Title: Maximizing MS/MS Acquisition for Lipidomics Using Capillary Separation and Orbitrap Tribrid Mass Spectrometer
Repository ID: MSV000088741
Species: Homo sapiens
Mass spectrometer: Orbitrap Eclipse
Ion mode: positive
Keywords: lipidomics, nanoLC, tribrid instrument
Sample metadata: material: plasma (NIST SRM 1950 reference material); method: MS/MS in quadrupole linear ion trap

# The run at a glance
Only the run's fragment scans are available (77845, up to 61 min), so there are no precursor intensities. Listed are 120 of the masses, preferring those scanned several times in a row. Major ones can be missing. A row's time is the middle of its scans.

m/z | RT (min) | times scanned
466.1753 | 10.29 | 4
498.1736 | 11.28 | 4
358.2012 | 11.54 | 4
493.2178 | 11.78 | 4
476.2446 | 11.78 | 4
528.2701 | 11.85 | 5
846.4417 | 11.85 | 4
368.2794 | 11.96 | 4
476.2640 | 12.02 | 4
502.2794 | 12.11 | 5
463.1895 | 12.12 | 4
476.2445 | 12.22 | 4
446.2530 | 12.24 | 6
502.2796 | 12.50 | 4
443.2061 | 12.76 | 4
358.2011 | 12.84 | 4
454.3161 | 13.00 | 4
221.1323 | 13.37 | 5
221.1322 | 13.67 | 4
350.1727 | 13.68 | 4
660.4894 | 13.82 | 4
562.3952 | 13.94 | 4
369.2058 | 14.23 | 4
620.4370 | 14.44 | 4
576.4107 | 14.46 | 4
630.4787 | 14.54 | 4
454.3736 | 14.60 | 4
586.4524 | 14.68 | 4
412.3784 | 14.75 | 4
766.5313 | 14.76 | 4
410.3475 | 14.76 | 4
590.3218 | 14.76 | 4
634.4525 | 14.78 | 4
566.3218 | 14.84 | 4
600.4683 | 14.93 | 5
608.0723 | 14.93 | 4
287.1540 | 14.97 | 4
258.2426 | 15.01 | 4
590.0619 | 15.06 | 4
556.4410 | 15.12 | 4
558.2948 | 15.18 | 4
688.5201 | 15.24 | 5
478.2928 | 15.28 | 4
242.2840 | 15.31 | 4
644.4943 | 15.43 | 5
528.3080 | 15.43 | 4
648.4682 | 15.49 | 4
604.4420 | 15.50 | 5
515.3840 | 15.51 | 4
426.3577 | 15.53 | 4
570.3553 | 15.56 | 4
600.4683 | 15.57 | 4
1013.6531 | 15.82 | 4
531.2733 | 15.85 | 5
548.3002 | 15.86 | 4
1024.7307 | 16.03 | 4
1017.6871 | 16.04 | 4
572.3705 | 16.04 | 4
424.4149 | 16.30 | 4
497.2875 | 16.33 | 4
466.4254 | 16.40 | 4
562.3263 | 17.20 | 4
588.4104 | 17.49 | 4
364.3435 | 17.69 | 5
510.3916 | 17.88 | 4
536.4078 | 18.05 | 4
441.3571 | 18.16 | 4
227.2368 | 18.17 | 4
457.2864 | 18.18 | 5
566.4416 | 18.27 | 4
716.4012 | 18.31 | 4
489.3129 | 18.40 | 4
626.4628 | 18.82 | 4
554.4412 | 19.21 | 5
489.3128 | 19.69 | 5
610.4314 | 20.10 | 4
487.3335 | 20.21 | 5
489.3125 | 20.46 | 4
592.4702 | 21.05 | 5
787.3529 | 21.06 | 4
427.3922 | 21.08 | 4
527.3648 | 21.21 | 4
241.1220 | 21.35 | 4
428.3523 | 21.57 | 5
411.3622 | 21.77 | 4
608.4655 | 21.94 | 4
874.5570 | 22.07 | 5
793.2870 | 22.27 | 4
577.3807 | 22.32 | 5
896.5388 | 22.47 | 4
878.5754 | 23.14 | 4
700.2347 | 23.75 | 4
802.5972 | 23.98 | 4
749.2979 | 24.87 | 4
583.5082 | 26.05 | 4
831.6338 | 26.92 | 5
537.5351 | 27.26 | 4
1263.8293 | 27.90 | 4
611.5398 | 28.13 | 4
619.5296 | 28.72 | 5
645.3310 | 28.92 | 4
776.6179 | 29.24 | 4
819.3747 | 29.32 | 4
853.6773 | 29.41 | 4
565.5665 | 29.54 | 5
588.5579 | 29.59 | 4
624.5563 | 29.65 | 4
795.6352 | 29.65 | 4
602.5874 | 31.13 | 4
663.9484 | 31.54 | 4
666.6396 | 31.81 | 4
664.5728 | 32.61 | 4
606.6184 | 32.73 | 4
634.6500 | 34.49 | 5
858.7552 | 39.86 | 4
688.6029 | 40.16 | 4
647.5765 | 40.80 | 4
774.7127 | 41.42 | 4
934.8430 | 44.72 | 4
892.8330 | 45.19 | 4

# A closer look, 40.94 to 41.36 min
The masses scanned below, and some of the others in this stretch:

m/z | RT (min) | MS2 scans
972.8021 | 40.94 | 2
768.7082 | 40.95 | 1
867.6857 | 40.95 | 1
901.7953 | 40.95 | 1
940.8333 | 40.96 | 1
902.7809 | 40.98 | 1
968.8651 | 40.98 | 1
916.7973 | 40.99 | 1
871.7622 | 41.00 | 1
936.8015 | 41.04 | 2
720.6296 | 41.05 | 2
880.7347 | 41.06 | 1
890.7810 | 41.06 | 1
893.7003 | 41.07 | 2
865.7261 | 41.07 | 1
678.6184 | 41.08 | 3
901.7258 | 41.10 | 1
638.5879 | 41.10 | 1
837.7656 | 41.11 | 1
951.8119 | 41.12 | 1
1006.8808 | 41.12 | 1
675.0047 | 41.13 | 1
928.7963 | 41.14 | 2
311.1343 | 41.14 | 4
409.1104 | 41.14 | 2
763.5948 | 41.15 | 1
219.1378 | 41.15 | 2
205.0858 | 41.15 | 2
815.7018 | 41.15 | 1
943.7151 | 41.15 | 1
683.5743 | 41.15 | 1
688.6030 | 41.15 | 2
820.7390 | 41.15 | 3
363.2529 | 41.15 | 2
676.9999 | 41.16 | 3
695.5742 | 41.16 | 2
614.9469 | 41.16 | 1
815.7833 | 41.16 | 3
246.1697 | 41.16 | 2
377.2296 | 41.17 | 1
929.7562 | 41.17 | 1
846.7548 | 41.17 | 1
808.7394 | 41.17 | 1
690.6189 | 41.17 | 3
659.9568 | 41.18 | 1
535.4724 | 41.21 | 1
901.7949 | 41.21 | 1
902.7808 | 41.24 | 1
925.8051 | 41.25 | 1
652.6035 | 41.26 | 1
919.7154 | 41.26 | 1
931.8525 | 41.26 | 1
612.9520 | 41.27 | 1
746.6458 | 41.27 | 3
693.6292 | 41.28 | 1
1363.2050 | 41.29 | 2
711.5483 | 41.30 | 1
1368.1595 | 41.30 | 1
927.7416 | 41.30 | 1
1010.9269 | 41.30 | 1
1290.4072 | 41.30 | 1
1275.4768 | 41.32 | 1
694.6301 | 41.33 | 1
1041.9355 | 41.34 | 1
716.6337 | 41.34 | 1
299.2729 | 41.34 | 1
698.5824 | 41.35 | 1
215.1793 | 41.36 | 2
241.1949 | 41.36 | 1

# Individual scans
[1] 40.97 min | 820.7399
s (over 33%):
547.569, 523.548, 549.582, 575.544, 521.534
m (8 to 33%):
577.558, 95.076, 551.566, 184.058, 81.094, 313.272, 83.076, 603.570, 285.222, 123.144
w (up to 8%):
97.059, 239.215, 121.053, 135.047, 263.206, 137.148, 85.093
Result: Tentative composition C51H98NO6+.

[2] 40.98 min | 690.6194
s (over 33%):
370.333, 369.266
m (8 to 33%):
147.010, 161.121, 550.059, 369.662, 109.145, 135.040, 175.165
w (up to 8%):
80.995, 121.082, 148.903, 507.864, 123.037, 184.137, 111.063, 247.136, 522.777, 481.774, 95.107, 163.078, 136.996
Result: The ion is C47H80NO2+. A better scan would help confirm this. Some main peaks are unassigned, so the spectrum may be mixed.

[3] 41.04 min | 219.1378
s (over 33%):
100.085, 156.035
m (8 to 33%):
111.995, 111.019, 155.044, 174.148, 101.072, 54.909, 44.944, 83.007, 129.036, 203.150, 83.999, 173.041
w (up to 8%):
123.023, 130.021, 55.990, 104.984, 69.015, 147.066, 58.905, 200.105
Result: No confident match or formula.

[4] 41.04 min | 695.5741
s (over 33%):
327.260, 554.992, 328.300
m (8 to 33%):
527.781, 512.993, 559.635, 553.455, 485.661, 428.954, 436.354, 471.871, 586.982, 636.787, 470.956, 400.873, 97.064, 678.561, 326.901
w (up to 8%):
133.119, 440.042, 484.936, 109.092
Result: The ion is C47H76NaO2+. This ion alone may not settle the call. Some main peaks are unassigned, so the spectrum may be mixed.

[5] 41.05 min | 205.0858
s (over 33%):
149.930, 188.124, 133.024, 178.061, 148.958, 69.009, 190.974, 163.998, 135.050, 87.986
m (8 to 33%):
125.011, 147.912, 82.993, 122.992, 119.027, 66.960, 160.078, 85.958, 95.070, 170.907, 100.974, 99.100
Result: Tentative composition C12H13O3+. Some main peaks are unassigned, so the spectrum may be mixed.

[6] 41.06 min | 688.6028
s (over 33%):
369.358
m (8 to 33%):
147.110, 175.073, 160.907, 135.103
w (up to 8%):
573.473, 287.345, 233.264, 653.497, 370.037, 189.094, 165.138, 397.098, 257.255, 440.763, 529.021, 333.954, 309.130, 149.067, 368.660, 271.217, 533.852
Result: Tentative composition C47H78NO2+. Likely class: Steroids and steroid derivatives.

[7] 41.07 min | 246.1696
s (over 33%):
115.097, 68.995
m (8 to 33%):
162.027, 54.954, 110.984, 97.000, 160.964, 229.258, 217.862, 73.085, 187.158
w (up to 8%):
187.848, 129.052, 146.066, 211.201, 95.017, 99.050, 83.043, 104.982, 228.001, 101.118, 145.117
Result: Tentative composition C12H24NO4+. A better scan would help confirm this.

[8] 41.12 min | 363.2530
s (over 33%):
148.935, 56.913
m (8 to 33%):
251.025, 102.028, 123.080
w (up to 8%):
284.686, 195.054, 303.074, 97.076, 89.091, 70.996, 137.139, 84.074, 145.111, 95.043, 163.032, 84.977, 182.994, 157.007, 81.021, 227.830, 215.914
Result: Tentative composition C22H35O4+. Some main peaks are unassigned, so the spectrum may be mixed.

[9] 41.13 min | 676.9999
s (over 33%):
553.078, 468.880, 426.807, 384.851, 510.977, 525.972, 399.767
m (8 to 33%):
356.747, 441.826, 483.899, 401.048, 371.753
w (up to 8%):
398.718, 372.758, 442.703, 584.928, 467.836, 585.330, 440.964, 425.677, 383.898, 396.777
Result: Reads as inorganic or metal-containing ion.

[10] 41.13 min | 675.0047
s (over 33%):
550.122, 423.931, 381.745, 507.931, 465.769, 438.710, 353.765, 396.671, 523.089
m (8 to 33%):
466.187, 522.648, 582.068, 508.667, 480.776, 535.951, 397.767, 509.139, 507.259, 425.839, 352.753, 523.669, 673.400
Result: Reads as inorganic or metal-containing ion.

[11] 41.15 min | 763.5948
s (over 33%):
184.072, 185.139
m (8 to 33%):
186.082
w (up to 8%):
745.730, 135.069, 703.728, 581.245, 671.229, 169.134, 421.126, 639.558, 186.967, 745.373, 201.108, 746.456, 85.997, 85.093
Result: Likely the lipid PC 33:1 (C41H80NO8P, [M+NH4]+).

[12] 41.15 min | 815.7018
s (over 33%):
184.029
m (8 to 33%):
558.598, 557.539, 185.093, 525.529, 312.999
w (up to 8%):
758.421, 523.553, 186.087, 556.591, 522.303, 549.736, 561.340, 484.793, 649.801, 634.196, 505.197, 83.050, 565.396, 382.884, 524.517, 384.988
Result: The ion is C47H96N2O6P+. A better scan would help confirm this.

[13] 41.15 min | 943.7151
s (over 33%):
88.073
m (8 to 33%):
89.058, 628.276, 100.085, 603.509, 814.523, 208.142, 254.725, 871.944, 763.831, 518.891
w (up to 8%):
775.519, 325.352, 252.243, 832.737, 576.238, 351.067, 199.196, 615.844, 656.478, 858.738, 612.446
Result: Tentative composition C59H100KO6+. This ion alone may not settle the call.

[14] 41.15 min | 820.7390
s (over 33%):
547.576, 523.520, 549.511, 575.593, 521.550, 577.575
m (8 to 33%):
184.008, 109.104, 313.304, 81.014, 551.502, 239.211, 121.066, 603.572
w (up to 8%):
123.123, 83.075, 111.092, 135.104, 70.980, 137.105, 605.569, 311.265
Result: Tentative composition C51H98NO6+.

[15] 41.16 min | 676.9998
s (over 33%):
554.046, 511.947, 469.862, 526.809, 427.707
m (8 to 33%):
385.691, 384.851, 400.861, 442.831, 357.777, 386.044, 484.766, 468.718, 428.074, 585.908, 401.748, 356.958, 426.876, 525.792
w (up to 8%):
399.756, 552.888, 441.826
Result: Reads as inorganic or metal-containing ion.

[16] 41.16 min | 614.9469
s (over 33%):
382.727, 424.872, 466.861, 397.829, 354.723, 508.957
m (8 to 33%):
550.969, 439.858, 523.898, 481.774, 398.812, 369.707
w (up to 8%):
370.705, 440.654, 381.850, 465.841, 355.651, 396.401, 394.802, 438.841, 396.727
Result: Reads as inorganic or metal-containing ion.

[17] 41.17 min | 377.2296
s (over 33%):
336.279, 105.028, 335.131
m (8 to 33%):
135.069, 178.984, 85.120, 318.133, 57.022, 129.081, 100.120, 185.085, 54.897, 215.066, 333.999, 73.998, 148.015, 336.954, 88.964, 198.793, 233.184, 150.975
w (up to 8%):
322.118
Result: No annotation.

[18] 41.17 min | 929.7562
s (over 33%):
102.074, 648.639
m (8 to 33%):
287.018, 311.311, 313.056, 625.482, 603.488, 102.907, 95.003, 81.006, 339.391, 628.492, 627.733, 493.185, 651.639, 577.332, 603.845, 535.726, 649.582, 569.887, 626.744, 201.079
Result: Tentative composition C59H102NaO6+. This ion alone may not settle the call. Some main peaks are unassigned, so the spectrum may be mixed.

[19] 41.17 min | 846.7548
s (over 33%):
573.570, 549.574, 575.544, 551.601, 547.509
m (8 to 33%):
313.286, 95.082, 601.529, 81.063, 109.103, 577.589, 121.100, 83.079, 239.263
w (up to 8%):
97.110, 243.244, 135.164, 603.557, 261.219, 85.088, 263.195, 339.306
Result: Assigned product ions: 577.589 C39H77O2+, 547.509 C36H67O3+, 121.100 C9H13+. Tentative composition C53H100NO6+.

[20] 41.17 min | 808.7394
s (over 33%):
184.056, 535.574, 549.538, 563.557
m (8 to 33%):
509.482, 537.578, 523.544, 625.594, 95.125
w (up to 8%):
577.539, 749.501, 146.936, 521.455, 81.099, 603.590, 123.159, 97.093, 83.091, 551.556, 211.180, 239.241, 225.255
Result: Tentative composition C50H98NO6+.

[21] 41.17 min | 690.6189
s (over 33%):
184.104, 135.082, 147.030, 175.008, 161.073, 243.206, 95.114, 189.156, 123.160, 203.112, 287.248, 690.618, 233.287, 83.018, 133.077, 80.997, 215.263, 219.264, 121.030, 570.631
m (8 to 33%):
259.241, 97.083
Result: The ion is C47H80NO2+. A better scan would help confirm this. Some main peaks are unassigned, so the spectrum may be mixed.

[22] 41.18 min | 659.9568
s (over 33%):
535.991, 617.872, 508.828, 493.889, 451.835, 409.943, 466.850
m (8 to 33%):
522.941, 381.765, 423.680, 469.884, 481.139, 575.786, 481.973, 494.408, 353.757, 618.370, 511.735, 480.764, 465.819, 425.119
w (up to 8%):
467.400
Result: Reads as inorganic or metal-containing ion.

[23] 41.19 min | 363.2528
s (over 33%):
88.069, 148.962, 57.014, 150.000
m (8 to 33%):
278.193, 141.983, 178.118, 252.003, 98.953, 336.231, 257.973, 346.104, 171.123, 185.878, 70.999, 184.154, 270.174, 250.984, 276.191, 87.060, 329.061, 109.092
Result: Tentative composition C22H35O4+. Some main peaks are unassigned, so the spectrum may be mixed.

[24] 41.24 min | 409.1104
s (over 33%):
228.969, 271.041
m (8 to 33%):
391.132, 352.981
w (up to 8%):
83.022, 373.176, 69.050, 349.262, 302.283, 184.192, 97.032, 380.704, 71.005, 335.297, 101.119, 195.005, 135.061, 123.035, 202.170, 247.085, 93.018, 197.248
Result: Tentative composition C17H22NaO10+.

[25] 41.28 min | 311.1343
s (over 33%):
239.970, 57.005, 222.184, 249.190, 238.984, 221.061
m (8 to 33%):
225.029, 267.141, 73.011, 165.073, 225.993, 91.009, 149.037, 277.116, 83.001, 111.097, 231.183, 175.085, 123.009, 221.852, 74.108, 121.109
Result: Reads as siloxane background ion. A better scan would help confirm this.

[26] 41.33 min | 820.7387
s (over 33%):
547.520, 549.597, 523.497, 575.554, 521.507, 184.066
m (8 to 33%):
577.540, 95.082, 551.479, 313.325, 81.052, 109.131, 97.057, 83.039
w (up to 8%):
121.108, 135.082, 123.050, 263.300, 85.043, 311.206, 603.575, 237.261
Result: Tentative composition C51H98NO6+.

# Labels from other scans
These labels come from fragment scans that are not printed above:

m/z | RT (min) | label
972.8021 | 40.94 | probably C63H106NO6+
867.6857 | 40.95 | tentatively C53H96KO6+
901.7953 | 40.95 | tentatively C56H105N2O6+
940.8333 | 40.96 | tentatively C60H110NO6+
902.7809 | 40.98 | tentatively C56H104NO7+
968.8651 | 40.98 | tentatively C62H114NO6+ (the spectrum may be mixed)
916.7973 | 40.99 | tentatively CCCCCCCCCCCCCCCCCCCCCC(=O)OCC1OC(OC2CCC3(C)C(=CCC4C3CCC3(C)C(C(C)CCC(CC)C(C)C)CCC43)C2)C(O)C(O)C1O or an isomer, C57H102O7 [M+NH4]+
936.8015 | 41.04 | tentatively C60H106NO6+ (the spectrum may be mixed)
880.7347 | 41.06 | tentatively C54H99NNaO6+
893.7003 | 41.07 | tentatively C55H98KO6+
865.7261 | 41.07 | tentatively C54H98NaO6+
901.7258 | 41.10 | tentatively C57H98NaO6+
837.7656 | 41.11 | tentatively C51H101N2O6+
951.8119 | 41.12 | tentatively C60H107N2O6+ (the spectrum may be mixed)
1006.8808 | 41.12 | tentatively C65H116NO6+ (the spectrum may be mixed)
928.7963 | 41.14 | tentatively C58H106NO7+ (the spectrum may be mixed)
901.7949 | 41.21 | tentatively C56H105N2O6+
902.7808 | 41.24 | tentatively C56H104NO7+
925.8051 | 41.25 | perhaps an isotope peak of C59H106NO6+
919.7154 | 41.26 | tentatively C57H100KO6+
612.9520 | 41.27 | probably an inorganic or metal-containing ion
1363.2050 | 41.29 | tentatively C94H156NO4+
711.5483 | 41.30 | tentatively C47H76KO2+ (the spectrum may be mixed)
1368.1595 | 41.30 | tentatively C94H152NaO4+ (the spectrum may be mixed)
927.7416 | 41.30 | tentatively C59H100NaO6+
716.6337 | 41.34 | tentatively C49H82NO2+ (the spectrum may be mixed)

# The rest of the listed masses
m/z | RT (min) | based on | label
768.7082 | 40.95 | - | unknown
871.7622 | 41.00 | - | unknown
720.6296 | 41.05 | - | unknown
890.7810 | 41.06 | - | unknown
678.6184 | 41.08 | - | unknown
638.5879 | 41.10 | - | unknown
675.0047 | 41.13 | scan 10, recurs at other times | probably an inorganic or metal-containing ion (perhaps background, or a peak's tail)
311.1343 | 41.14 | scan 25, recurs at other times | probably a siloxane background ion (perhaps background, or a peak's tail)
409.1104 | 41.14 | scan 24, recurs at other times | tentatively C17H22NaO10+ (perhaps background, or a peak's tail)
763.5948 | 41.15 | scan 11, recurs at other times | likely PC 33:1, C41H80NO8P [M+NH4]+ (perhaps background, or a peak's tail)
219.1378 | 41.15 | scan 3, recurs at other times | unknown (perhaps background, or a peak's tail)
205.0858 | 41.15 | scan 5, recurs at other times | tentatively C12H13O3+ (the spectrum may be mixed) (perhaps background, or a peak's tail)
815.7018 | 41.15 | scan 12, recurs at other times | probably C47H96N2O6P+ (perhaps background, or a peak's tail)
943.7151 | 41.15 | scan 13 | tentatively C59H100KO6+
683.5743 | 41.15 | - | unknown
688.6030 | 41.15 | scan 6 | tentatively C47H78NO2+
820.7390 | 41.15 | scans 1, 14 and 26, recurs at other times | tentatively C51H98NO6+ (perhaps background, or a peak's tail)
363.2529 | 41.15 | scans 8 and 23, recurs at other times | tentatively C22H35O4+ (the spectrum may be mixed) (perhaps background, or a peak's tail)
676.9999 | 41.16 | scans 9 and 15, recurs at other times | probably an inorganic or metal-containing ion (perhaps background, or a peak's tail)
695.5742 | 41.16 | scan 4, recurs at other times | probably C47H76NaO2+ (the spectrum may be mixed) (perhaps background, or a peak's tail)
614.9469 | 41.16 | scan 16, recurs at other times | probably an inorganic or metal-containing ion (perhaps background, or a peak's tail)
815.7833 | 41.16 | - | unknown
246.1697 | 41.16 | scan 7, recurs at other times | tentatively C12H24NO4+ (perhaps background, or a peak's tail)
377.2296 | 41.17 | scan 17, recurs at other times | unknown (perhaps background, or a peak's tail)
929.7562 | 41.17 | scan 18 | tentatively C59H102NaO6+ (the spectrum may be mixed)
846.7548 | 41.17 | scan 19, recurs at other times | tentatively C53H100NO6+ (perhaps background, or a peak's tail)
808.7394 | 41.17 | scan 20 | tentatively C50H98NO6+
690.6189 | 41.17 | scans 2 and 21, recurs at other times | probably C47H80NO2+ (the spectrum may be mixed) (perhaps background, or a peak's tail)
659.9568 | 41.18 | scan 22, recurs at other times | probably an inorganic or metal-containing ion (perhaps background, or a peak's tail)
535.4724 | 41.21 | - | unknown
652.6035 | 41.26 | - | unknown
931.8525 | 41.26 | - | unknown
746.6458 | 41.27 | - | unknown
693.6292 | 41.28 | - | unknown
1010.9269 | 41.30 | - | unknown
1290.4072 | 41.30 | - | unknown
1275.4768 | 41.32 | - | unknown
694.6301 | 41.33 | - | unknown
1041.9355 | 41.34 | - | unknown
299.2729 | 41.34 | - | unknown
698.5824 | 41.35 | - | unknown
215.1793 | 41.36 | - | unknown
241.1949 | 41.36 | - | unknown